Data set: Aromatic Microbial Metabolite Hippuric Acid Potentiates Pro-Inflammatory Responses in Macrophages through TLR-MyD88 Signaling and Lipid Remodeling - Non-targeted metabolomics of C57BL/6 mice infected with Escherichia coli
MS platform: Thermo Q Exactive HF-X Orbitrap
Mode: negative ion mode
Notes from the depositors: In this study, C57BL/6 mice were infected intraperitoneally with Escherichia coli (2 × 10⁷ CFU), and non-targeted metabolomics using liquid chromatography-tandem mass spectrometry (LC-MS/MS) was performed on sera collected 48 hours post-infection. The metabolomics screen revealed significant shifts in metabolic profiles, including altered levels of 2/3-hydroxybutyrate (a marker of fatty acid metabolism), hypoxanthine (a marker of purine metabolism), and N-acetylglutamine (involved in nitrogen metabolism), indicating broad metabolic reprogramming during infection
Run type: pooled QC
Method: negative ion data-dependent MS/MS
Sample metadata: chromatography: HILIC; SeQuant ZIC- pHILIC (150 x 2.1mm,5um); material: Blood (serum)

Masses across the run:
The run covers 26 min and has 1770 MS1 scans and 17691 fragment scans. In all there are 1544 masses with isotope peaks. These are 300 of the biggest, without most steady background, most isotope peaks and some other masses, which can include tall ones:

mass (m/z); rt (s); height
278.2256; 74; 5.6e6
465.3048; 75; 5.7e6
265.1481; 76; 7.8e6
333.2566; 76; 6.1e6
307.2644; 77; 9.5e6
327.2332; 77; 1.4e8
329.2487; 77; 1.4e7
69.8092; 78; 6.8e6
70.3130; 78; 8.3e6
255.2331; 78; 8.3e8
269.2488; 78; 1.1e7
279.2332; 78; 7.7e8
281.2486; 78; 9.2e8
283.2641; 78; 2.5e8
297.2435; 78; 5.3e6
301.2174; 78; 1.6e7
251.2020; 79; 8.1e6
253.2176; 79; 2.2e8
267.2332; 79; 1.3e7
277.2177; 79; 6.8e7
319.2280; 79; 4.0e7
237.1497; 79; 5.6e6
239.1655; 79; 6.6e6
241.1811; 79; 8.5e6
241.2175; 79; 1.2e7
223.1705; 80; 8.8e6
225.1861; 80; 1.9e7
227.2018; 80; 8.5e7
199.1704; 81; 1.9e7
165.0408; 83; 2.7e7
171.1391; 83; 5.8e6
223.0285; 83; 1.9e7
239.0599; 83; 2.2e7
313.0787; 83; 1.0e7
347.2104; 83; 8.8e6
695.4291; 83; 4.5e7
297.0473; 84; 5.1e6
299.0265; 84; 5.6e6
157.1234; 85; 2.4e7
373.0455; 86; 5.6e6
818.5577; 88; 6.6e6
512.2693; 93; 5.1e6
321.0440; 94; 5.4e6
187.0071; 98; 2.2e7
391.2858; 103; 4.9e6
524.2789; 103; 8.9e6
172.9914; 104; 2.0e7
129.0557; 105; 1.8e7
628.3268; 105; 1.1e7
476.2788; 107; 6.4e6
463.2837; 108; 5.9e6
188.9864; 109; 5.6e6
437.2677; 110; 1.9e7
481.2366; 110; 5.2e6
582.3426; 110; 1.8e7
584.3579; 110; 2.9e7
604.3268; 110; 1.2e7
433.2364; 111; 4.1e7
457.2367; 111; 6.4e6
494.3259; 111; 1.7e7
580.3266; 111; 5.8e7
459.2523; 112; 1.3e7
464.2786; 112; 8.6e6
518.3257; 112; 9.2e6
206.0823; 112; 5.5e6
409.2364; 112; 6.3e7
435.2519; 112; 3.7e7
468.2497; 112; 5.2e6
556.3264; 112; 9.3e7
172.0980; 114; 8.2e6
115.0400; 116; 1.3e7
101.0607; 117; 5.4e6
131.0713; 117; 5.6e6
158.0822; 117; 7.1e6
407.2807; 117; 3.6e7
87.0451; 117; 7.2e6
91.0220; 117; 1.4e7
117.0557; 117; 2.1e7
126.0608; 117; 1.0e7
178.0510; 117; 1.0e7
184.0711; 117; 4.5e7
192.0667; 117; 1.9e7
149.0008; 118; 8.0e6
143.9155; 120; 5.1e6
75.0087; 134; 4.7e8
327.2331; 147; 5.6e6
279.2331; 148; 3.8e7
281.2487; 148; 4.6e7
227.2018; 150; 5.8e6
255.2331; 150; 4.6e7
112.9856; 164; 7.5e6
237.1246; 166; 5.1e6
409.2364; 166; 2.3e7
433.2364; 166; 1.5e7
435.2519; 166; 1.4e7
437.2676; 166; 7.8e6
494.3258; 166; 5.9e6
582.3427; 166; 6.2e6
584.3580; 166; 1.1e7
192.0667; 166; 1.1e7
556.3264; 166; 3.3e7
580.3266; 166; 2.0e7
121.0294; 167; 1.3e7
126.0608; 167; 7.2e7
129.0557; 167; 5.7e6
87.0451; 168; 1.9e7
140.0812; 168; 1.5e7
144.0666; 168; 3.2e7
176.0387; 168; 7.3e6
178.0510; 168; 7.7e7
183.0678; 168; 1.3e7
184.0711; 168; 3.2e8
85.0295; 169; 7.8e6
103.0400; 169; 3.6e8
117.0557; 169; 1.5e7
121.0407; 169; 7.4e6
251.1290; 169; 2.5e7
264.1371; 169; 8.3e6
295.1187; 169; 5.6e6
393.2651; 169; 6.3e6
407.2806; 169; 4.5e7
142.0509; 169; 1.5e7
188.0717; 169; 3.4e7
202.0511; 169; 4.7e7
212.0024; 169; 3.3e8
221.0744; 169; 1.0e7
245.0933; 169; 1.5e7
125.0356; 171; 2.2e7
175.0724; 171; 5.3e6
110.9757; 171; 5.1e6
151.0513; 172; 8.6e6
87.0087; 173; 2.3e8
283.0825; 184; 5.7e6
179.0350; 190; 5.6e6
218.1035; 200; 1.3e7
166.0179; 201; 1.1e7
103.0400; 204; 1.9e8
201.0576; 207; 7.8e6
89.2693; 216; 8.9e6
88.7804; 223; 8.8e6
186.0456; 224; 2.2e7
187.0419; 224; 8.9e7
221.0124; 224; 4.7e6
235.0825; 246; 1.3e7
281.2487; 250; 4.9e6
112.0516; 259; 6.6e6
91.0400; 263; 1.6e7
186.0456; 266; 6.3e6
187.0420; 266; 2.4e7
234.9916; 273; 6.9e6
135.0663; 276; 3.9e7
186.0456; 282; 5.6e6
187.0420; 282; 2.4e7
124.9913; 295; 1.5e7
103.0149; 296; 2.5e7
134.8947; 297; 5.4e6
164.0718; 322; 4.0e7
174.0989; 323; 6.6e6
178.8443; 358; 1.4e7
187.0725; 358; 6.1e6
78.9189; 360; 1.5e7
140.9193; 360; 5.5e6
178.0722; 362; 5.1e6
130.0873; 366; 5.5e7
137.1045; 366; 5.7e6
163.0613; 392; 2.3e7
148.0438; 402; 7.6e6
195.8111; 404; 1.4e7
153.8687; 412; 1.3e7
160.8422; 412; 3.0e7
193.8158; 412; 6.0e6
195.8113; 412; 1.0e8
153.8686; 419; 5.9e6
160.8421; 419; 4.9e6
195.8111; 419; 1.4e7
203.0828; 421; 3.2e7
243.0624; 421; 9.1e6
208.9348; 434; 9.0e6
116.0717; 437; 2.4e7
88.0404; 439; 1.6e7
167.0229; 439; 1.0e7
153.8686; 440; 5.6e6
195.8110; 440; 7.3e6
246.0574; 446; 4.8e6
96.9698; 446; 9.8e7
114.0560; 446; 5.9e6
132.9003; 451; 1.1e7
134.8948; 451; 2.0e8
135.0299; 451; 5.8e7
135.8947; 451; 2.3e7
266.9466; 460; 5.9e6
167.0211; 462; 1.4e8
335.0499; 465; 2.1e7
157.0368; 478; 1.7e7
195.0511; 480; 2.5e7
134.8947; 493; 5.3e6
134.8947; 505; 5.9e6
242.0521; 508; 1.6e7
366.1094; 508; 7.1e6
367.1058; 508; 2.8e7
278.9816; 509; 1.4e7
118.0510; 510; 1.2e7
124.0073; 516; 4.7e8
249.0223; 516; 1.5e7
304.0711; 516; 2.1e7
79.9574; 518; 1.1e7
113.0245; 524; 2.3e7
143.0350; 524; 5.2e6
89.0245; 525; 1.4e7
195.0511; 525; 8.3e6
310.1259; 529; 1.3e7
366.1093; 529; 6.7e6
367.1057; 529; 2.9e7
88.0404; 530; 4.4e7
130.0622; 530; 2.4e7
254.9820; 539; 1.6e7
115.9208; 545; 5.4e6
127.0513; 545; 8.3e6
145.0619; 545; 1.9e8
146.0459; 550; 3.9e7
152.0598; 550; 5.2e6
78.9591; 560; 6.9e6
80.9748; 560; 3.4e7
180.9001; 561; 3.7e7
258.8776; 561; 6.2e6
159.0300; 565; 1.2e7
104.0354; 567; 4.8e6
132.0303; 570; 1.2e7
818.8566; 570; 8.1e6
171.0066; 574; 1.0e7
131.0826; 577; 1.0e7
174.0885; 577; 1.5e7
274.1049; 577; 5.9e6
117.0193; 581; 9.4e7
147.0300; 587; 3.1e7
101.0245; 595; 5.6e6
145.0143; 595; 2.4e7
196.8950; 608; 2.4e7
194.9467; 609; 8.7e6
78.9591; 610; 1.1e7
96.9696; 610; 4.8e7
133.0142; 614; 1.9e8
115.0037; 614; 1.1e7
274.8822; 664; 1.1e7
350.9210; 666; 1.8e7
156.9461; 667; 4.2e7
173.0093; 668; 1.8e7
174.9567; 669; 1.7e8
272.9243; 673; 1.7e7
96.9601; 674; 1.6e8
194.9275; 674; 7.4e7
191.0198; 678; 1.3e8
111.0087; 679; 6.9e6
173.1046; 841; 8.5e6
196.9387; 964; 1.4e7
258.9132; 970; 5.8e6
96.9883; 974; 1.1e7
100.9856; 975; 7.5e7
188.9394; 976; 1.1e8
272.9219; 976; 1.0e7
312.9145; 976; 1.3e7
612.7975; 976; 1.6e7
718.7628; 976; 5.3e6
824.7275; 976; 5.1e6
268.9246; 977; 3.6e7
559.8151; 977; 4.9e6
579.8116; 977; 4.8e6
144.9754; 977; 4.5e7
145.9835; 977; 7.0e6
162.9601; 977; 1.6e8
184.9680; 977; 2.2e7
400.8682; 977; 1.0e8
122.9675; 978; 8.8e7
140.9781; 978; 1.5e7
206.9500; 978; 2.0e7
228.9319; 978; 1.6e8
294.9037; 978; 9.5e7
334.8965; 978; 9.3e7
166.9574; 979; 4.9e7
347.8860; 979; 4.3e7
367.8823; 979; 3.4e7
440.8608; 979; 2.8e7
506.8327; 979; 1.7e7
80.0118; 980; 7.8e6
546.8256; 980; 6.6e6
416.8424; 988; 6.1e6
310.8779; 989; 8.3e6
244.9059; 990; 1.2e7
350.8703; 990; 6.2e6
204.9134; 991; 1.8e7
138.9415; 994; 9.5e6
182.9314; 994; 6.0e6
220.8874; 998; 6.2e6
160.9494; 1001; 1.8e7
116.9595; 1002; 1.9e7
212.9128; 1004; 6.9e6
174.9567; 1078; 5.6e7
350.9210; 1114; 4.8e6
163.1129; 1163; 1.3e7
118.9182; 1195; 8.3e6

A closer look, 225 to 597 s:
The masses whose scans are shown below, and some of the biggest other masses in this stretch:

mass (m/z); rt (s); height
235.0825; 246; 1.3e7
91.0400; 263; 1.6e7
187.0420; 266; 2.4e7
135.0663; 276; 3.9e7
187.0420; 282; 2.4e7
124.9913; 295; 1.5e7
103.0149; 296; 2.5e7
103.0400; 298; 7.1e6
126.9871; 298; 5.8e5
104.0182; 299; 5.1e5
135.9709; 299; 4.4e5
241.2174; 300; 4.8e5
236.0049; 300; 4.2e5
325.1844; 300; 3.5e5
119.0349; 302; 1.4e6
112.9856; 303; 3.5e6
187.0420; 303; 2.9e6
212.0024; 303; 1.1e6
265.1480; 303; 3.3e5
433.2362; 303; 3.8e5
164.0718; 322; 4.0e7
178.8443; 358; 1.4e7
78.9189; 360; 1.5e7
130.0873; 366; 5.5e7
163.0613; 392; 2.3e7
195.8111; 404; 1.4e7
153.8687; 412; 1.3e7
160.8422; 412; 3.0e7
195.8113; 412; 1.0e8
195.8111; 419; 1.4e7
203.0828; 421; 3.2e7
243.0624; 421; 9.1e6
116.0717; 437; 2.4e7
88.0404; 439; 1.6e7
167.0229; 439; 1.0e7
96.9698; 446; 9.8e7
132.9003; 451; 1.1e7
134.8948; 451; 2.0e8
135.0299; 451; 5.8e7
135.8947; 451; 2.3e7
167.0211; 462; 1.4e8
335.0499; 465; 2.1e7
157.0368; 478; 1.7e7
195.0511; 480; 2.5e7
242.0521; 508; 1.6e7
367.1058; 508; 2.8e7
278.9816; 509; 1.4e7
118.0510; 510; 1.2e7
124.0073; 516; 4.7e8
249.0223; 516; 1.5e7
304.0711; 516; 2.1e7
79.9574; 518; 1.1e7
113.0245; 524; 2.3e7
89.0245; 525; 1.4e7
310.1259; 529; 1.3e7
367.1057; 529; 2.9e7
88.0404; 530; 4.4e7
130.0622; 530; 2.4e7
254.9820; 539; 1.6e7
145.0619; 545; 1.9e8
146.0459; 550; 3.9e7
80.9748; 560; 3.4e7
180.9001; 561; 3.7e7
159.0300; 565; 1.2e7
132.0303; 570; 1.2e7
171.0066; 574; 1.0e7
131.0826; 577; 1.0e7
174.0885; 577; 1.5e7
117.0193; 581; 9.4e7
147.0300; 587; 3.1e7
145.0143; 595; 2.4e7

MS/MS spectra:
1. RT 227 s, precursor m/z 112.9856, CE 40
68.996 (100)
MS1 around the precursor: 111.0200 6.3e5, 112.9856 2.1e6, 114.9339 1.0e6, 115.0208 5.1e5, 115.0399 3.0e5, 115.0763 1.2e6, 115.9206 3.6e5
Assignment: Likely Trifluoroacetic acid, O=C(O)C(F)(F)F (C2HF3O2, [M-H]-). Confidence 0.76.
Chance of each structure for C2HF3O2 [M-H]-:
Trifluoroacetic acid, O=C(O)C(F)(F)F: 76%
other: 24%
Annotated peaks:
68.996: CF3- loss of CO2

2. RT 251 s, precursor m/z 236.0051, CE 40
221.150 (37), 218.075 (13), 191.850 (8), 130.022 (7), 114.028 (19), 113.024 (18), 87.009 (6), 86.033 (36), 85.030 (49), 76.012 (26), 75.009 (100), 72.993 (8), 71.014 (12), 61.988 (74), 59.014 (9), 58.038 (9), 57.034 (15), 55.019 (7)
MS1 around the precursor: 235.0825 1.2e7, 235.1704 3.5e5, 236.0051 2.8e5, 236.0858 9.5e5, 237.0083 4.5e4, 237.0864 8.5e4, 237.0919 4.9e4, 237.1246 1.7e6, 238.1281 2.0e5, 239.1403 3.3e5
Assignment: Tentative formulas, best first: C6H6NO9- 0.73. Assuming C6H6NO9-: peaks explained: 87.009 C3H3O3-, 85.030 C4H5O2-, 75.009 C2H3O3-, 72.993 C2HO3-, 71.014 C3H3O2-, 59.014 C2H3O2-, 57.034 C3H5O-, 55.019 C3H3O-. The spectrum may be mixed.

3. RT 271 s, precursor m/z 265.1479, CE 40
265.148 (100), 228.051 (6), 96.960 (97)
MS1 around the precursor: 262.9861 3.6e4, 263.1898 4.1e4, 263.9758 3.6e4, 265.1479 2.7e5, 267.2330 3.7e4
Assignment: Ion C12H25O4S-, likely [M-H]- of C12H26O4S; structure open. Confidence 0.85. Likely class: Organic sulfuric acids and derivatives.
Annotated peaks:
96.960: HO4S-
265.148: C12H25O4S- precursor

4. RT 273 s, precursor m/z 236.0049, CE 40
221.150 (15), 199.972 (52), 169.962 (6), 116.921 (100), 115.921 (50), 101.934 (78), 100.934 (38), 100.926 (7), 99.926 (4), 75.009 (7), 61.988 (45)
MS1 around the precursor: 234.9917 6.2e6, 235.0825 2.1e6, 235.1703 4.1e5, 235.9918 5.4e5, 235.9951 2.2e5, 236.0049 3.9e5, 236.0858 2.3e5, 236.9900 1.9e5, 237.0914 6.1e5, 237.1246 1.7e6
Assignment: Likely inorganic or metal-containing ion. Confidence 0.80. The spectrum may be mixed.

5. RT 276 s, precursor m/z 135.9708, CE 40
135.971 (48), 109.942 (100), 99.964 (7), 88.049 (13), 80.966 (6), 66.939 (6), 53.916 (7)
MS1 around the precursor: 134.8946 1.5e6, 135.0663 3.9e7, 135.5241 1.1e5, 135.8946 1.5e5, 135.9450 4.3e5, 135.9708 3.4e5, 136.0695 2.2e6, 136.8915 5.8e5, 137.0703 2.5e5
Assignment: Likely inorganic or metal-containing ion. Confidence 0.65. The spectrum may be mixed.

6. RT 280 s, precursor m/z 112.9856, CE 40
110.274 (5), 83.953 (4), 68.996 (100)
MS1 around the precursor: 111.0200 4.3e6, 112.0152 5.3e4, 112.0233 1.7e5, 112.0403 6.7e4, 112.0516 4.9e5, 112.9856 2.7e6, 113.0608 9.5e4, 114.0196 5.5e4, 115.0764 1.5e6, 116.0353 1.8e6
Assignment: Likely Trifluoroacetic acid, O=C(O)C(F)(F)F (C2HF3O2, [M-H]-). Confidence 0.76.
Chance of each structure for C2HF3O2 [M-H]-:
Trifluoroacetic acid, O=C(O)C(F)(F)F: 76%
other: 24%
Annotated peaks:
68.996: CF3- loss of CO2

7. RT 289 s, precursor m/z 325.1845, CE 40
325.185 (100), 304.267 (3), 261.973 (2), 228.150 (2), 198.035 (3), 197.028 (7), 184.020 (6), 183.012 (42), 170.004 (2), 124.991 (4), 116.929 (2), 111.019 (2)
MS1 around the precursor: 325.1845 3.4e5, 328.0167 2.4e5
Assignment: [M-H]- of C18H30O3S; a weak lead is 4-dodecan-6-ylbenzenesulfonic acid, CCCCCCC(CCCCC)c1ccc(S(=O)(=O)O)cc1 or something close to it. Confidence 0.52. Likely class: Benzene and substituted derivatives.
Annotated peaks:
183.012: C8H7O3S-
184.020: C8H8O3S-•
197.028: C9H9O3S-
325.185: C18H29O3S- precursor

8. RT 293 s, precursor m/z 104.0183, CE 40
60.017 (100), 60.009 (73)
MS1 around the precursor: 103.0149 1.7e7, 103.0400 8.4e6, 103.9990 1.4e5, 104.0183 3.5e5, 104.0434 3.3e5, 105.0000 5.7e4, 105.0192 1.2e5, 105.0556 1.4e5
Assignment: The ion is C2H3N2O3-. What was isolated is the M+1 isotope of that ion. The spectrum may be mixed.

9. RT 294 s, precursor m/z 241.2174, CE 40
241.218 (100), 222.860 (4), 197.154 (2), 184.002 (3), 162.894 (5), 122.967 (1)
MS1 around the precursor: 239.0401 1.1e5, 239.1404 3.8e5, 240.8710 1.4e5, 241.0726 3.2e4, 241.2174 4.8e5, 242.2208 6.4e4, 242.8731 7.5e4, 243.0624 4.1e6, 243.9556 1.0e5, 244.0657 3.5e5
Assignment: Ion C15H29O2-, likely [M-H]- of C15H30O2; structure open.

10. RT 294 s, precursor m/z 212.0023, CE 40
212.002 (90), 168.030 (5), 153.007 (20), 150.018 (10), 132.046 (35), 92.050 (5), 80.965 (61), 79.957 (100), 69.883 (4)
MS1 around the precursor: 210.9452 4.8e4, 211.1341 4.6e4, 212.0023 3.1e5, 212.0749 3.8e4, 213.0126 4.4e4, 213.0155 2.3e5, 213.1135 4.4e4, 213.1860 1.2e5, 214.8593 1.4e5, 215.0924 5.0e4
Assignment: Likely Indoxyl sulfate, O=S(=O)(O)Oc1c[nH]c2ccccc12 (C8H7NO4S, [M-H]-). Confidence 0.73.
Chance of each structure for C8H7NO4S [M-H]-:
Indoxyl sulfate, O=S(=O)(O)Oc1c[nH]c2ccccc12: 73%
3-hydroxyindole-1-sulfonic acid, O=S(=O)(O)n1cc(O)c2ccccc21: 3%
other: 24%
Annotated peaks:
80.965: HO3S-
92.050: C6H6N-
132.046: C8H6NO- (*Oc1c[nH]c2ccccc12)
168.030: C7H6NO4- loss of CS
212.002: C8H6NO4S- precursor

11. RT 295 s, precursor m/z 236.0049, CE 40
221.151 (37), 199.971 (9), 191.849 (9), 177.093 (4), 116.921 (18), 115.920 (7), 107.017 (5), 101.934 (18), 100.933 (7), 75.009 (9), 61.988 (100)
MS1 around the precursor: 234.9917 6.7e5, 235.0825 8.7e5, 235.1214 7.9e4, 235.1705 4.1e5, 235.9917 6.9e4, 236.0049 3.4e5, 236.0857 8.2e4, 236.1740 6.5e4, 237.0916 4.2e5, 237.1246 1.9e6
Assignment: Likely inorganic or metal-containing ion. A better scan would help confirm this. Confidence 0.78.

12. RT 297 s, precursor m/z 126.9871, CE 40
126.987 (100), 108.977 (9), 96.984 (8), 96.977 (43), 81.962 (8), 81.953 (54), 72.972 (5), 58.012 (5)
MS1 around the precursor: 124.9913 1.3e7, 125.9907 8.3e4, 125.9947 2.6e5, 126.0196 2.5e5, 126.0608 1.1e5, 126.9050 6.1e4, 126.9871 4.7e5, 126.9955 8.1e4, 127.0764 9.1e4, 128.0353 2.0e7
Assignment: Likely inorganic or metal-containing ion. Confidence 0.80.

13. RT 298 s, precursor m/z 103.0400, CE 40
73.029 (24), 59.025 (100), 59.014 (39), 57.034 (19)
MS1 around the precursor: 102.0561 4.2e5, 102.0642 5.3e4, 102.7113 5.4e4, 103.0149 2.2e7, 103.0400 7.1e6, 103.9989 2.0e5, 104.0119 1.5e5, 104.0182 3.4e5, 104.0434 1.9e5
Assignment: The ion is C4H7O3-. Some main peaks are unassigned, so the spectrum may be mixed. The spectrum may be mixed.

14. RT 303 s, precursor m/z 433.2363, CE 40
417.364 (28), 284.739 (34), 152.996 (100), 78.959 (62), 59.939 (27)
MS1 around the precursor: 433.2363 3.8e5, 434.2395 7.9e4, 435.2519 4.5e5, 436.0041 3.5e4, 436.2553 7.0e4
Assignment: Likely the lipid LPA 18:2 (C21H39O7P, [M-H]-). Confidence 0.82.
Annotated peaks:
78.959: O3P-
152.996: C3H6O5P-

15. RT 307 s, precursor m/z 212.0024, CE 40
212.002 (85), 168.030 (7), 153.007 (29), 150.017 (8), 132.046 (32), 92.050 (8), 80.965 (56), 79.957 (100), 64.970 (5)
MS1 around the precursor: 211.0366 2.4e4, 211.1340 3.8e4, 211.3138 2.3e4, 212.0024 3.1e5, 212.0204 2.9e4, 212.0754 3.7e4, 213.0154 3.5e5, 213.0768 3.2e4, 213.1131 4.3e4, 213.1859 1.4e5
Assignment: Likely Indoxyl sulfate, O=S(=O)(O)Oc1c[nH]c2ccccc12 (C8H7NO4S, [M-H]-). Confidence 0.72.
Chance of each structure for C8H7NO4S [M-H]-:
Indoxyl sulfate, O=S(=O)(O)Oc1c[nH]c2ccccc12: 72%
3-hydroxyindole-1-sulfonic acid, O=S(=O)(O)n1cc(O)c2ccccc21: 3%
other: 25%
Annotated peaks:
64.970: HO2S-
80.965: HO3S-
92.050: C6H6N-
132.046: C8H6NO- (*Oc1c[nH]c2ccccc12)
168.030: C7H6NO4- loss of CS
212.002: C8H6NO4S- precursor

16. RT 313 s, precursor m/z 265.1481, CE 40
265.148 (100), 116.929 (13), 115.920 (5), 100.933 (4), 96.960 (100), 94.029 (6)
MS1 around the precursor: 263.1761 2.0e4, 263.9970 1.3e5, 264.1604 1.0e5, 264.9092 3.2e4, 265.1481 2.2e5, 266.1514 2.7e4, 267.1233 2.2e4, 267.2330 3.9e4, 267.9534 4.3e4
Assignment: Tentative formulas, best first: C12H25O4S- 0.21.

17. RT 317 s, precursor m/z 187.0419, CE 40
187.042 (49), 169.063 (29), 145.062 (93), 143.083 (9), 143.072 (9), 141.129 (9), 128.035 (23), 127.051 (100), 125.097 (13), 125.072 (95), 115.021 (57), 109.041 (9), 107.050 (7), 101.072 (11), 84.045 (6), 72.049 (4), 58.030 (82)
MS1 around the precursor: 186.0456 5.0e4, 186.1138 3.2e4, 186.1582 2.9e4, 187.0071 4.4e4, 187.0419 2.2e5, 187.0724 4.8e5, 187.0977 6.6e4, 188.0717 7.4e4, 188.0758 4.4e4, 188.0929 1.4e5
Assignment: Unassigned. The spectrum may be mixed.

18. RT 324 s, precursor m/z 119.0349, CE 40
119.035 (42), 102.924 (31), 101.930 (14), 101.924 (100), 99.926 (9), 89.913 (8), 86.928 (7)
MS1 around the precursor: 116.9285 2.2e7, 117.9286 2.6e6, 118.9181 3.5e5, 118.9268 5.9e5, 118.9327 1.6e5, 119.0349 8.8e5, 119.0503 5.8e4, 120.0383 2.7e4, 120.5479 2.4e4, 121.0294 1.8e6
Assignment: Likely inorganic or metal-containing ion. Confidence 0.80. The spectrum may be mixed.

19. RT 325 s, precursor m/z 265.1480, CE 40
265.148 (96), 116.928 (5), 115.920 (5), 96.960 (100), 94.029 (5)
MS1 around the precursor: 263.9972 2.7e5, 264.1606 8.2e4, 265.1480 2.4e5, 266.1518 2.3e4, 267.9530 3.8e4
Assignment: Tentative composition C12H25O4S-. This spectrum alone may not be enough to confirm it. Confidence 0.79.
Chance of each structure for C12H26O4S [M-H]-:
Dodecyl sulfate, CCCCCCCCCCCCOS(=O)(=O)O: 40%
other: 60%
Annotated peaks:
96.960: HO4S-
265.148: C12H25O4S- precursor

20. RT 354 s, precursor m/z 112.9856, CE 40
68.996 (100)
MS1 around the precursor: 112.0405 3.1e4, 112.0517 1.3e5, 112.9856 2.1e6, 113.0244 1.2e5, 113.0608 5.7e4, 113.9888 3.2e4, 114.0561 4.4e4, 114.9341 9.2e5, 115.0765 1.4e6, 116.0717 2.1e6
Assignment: [M-H]- of C2HF3O2; best candidate, uncertain: Trifluoroacetic acid, O=C(O)C(F)(F)F. A better scan would help confirm this. Confidence 0.59.
Chance of each structure for C2HF3O2 [M-H]-:
Trifluoroacetic acid, O=C(O)C(F)(F)F: 59%
2,2-difluoro-2-hydroxyacetyl fluoride, O=C(F)C(O)(F)F: 5%
3,3,4-trifluorodioxetane, FC1OOC1(F)F: 3%
other: 33%
Annotated peaks:
68.996: CF3- loss of CO2

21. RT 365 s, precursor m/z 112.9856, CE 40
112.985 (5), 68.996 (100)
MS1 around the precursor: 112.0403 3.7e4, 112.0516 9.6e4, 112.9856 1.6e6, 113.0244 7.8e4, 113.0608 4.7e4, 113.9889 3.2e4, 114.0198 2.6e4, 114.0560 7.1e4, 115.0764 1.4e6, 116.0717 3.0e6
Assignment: [M-H]- of C2HF3O2; best candidate, uncertain: Trifluoroacetic acid, O=C(O)C(F)(F)F. Confidence 0.65.
Chance of each structure for C2HF3O2 [M-H]-:
Trifluoroacetic acid, O=C(O)C(F)(F)F: 65%
2,2-difluoro-2-hydroxyacetyl fluoride, O=C(F)C(O)(F)F: 7%
3,3,4-trifluorodioxetane, FC1OOC1(F)F: 4%
other: 24%
Annotated peaks:
68.996: CF3- loss of CO2
112.985: C2F3O2- precursor

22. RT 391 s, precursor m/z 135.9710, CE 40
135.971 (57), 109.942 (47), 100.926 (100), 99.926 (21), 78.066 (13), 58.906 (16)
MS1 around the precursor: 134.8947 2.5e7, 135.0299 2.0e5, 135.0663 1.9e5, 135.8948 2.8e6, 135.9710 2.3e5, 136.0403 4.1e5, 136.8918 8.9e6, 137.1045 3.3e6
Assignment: Likely inorganic or metal-containing ion. Confidence 0.65. The spectrum may be mixed.

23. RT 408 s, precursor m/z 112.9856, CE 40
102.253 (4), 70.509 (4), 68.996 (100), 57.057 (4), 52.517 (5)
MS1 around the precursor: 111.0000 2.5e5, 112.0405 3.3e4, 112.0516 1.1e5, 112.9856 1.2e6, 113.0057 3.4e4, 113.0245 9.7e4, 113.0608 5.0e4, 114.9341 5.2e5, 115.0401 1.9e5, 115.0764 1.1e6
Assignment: Likely Trifluoroacetic acid, O=C(O)C(F)(F)F (C2HF3O2, [M-H]-). A better scan would help confirm this. Confidence 0.76.
Chance of each structure for C2HF3O2 [M-H]-:
Trifluoroacetic acid, O=C(O)C(F)(F)F: 76%
other: 24%
Annotated peaks:
68.996: CF3- loss of CO2

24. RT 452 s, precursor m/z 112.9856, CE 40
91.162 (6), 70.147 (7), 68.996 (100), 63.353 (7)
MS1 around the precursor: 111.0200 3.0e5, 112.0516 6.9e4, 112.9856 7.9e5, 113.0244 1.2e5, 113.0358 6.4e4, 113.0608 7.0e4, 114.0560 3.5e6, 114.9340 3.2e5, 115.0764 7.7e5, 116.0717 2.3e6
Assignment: Likely Trifluoroacetic acid, O=C(O)C(F)(F)F (C2HF3O2, [M-H]-). A better scan would help confirm this. Confidence 0.72.
Chance of each structure for C2HF3O2 [M-H]-:
Trifluoroacetic acid, O=C(O)C(F)(F)F: 72%
other: 28%
Annotated peaks:
68.996: CF3- loss of CO2

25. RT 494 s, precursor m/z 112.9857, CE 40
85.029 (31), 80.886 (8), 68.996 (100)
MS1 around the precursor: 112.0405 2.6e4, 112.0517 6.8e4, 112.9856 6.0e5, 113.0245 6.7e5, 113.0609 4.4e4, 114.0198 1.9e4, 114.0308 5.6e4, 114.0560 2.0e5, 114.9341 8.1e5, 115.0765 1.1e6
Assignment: [M-H]- of C2HF3O2; best candidate, uncertain: Trifluoroacetic acid, O=C(O)C(F)(F)F. Confidence 0.65. The spectrum may be mixed.
Chance of each structure for C2HF3O2 [M-H]-:
Trifluoroacetic acid, O=C(O)C(F)(F)F: 65%
2,2-difluoro-2-hydroxyacetyl fluoride, O=C(F)C(O)(F)F: 6%
3,3,4-trifluorodioxetane, FC1OOC1(F)F: 5%
other: 24%
Annotated peaks:
68.996: CF3- loss of CO2

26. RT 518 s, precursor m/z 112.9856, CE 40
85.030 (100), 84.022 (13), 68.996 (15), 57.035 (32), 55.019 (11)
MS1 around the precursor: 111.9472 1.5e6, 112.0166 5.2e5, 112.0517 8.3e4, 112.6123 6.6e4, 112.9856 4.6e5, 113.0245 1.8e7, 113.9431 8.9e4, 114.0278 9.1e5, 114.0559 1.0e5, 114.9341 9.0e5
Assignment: Tentative composition C2F3O2-. Some main peaks are unassigned, so the spectrum may be mixed. The spectrum may be mixed.

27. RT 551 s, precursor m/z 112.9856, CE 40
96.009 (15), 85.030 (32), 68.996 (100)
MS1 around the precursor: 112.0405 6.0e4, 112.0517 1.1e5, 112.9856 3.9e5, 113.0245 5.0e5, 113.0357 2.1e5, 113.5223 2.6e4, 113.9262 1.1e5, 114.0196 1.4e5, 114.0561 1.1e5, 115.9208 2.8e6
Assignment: Likely Trifluoroacetic acid, O=C(O)C(F)(F)F (C2HF3O2, [M-H]-). Confidence 0.72. The spectrum may be mixed.
Chance of each structure for C2HF3O2 [M-H]-:
Trifluoroacetic acid, O=C(O)C(F)(F)F: 72%
2,2-difluoro-2-hydroxyacetyl fluoride, O=C(F)C(O)(F)F: 4%
3,3,4-trifluorodioxetane, FC1OOC1(F)F: 3%
other: 21%
Annotated peaks:
68.996: CF3- loss of CO2

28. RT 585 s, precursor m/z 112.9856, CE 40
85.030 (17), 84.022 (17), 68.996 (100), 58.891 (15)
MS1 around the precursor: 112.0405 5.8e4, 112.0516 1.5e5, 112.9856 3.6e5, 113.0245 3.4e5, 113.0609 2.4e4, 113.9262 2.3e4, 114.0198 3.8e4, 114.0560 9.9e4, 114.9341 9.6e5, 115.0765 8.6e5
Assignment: Likely Trifluoroacetic acid, O=C(O)C(F)(F)F (C2HF3O2, [M-H]-). Confidence 0.76. The spectrum may be mixed.
Chance of each structure for C2HF3O2 [M-H]-:
Trifluoroacetic acid, O=C(O)C(F)(F)F: 76%
other: 24%
Annotated peaks:
68.996: CF3- loss of CO2

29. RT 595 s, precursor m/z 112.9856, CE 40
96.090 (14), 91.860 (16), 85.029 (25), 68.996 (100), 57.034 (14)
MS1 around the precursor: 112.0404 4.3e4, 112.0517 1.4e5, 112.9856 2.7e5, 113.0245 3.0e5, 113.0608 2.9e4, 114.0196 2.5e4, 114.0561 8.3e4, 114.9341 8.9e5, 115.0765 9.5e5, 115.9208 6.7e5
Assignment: Likely Trifluoroacetic acid, O=C(O)C(F)(F)F (C2HF3O2, [M-H]-). Confidence 0.76. The spectrum may be mixed.
Chance of each structure for C2HF3O2 [M-H]-:
Trifluoroacetic acid, O=C(O)C(F)(F)F: 76%
other: 24%
Annotated peaks:
68.996: CF3- loss of CO2

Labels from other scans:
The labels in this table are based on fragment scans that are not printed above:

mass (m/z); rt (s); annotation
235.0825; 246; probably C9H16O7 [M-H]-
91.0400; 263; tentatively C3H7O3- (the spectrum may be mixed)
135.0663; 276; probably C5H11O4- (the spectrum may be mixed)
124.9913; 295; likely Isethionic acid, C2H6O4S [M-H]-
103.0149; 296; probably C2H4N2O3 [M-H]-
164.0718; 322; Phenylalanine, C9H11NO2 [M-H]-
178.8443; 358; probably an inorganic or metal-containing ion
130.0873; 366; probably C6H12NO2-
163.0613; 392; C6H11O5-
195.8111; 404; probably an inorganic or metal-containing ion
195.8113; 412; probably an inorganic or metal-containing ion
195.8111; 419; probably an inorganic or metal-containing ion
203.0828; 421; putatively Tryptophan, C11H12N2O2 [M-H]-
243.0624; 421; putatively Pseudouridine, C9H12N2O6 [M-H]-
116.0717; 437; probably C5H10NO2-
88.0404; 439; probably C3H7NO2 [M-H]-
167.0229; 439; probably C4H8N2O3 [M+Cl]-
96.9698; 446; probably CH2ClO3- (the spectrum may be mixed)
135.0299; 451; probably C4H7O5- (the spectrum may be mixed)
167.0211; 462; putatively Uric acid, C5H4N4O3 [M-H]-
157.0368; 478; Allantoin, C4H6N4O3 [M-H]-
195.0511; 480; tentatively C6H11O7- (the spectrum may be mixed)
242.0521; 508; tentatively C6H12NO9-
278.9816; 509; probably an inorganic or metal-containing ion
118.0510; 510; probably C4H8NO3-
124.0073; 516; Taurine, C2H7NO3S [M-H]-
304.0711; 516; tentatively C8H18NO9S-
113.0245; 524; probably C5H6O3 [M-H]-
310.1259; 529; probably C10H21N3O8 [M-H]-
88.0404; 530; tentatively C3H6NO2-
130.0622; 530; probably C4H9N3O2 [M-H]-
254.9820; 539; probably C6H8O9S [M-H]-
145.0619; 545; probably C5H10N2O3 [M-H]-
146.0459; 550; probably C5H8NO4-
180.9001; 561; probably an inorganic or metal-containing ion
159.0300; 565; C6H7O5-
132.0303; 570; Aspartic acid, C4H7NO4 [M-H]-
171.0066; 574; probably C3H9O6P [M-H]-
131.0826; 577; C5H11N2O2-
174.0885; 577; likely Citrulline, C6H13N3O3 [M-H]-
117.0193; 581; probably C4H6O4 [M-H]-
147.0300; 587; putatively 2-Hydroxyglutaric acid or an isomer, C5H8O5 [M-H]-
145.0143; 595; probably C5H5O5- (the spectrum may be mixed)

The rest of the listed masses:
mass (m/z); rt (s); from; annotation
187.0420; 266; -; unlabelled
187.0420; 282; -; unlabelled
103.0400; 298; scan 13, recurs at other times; probably C4H7O3- (the spectrum may be mixed) (perhaps background, or a peak's tail)
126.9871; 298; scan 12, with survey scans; probably an isotope peak of 124.9913
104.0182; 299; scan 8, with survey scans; probably an isotope peak of 103.0149
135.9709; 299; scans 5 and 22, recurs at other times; probably an inorganic or metal-containing ion (perhaps background, or a peak's tail)
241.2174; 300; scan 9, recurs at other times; probably C15H30O2 [M-H]- (perhaps background, or a peak's tail)
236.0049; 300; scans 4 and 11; probably an inorganic or metal-containing ion
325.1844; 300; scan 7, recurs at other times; tentatively 4-dodecan-6-ylbenzenesulfonic acid or an isomer, C18H30O3S [M-H]-, usually a lab contaminant (perhaps background, or a peak's tail)
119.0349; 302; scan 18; probably an inorganic or metal-containing ion
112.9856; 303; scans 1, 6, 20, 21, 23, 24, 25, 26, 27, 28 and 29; likely Trifluoroacetic acid, C2HF3O2 [M-H]-, usually a lab contaminant
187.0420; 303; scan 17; unlabelled
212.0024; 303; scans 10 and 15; likely Indoxyl sulfate, C8H7NO4S [M-H]-
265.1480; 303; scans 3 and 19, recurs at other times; probably C12H26O4S [M-H]- (perhaps background, or a peak's tail)
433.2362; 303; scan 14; likely LPA 18:2, C21H39O7P [M-H]-
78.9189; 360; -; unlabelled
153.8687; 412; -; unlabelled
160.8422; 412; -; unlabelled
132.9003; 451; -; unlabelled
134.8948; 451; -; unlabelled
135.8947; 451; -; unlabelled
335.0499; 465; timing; probably [2M-H]- of the molecule that gives 167.0211 (putatively Uric acid)
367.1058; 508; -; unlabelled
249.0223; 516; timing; probably [2M-H]- of the molecule that gives 124.0073 (Taurine)
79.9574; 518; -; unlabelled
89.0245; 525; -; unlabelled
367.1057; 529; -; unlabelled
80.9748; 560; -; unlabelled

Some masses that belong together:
- At 462 s, 2 masses probably come from one molecule, putatively Uric acid (C5H4N4O3): 167.0211 [M-H]- and 335.0499 [2M-H]-.
- At 516 s, 2 masses probably come from one molecule, Taurine (C2H7NO3S): 124.0073 [M-H]- and 249.0223 [2M-H]-.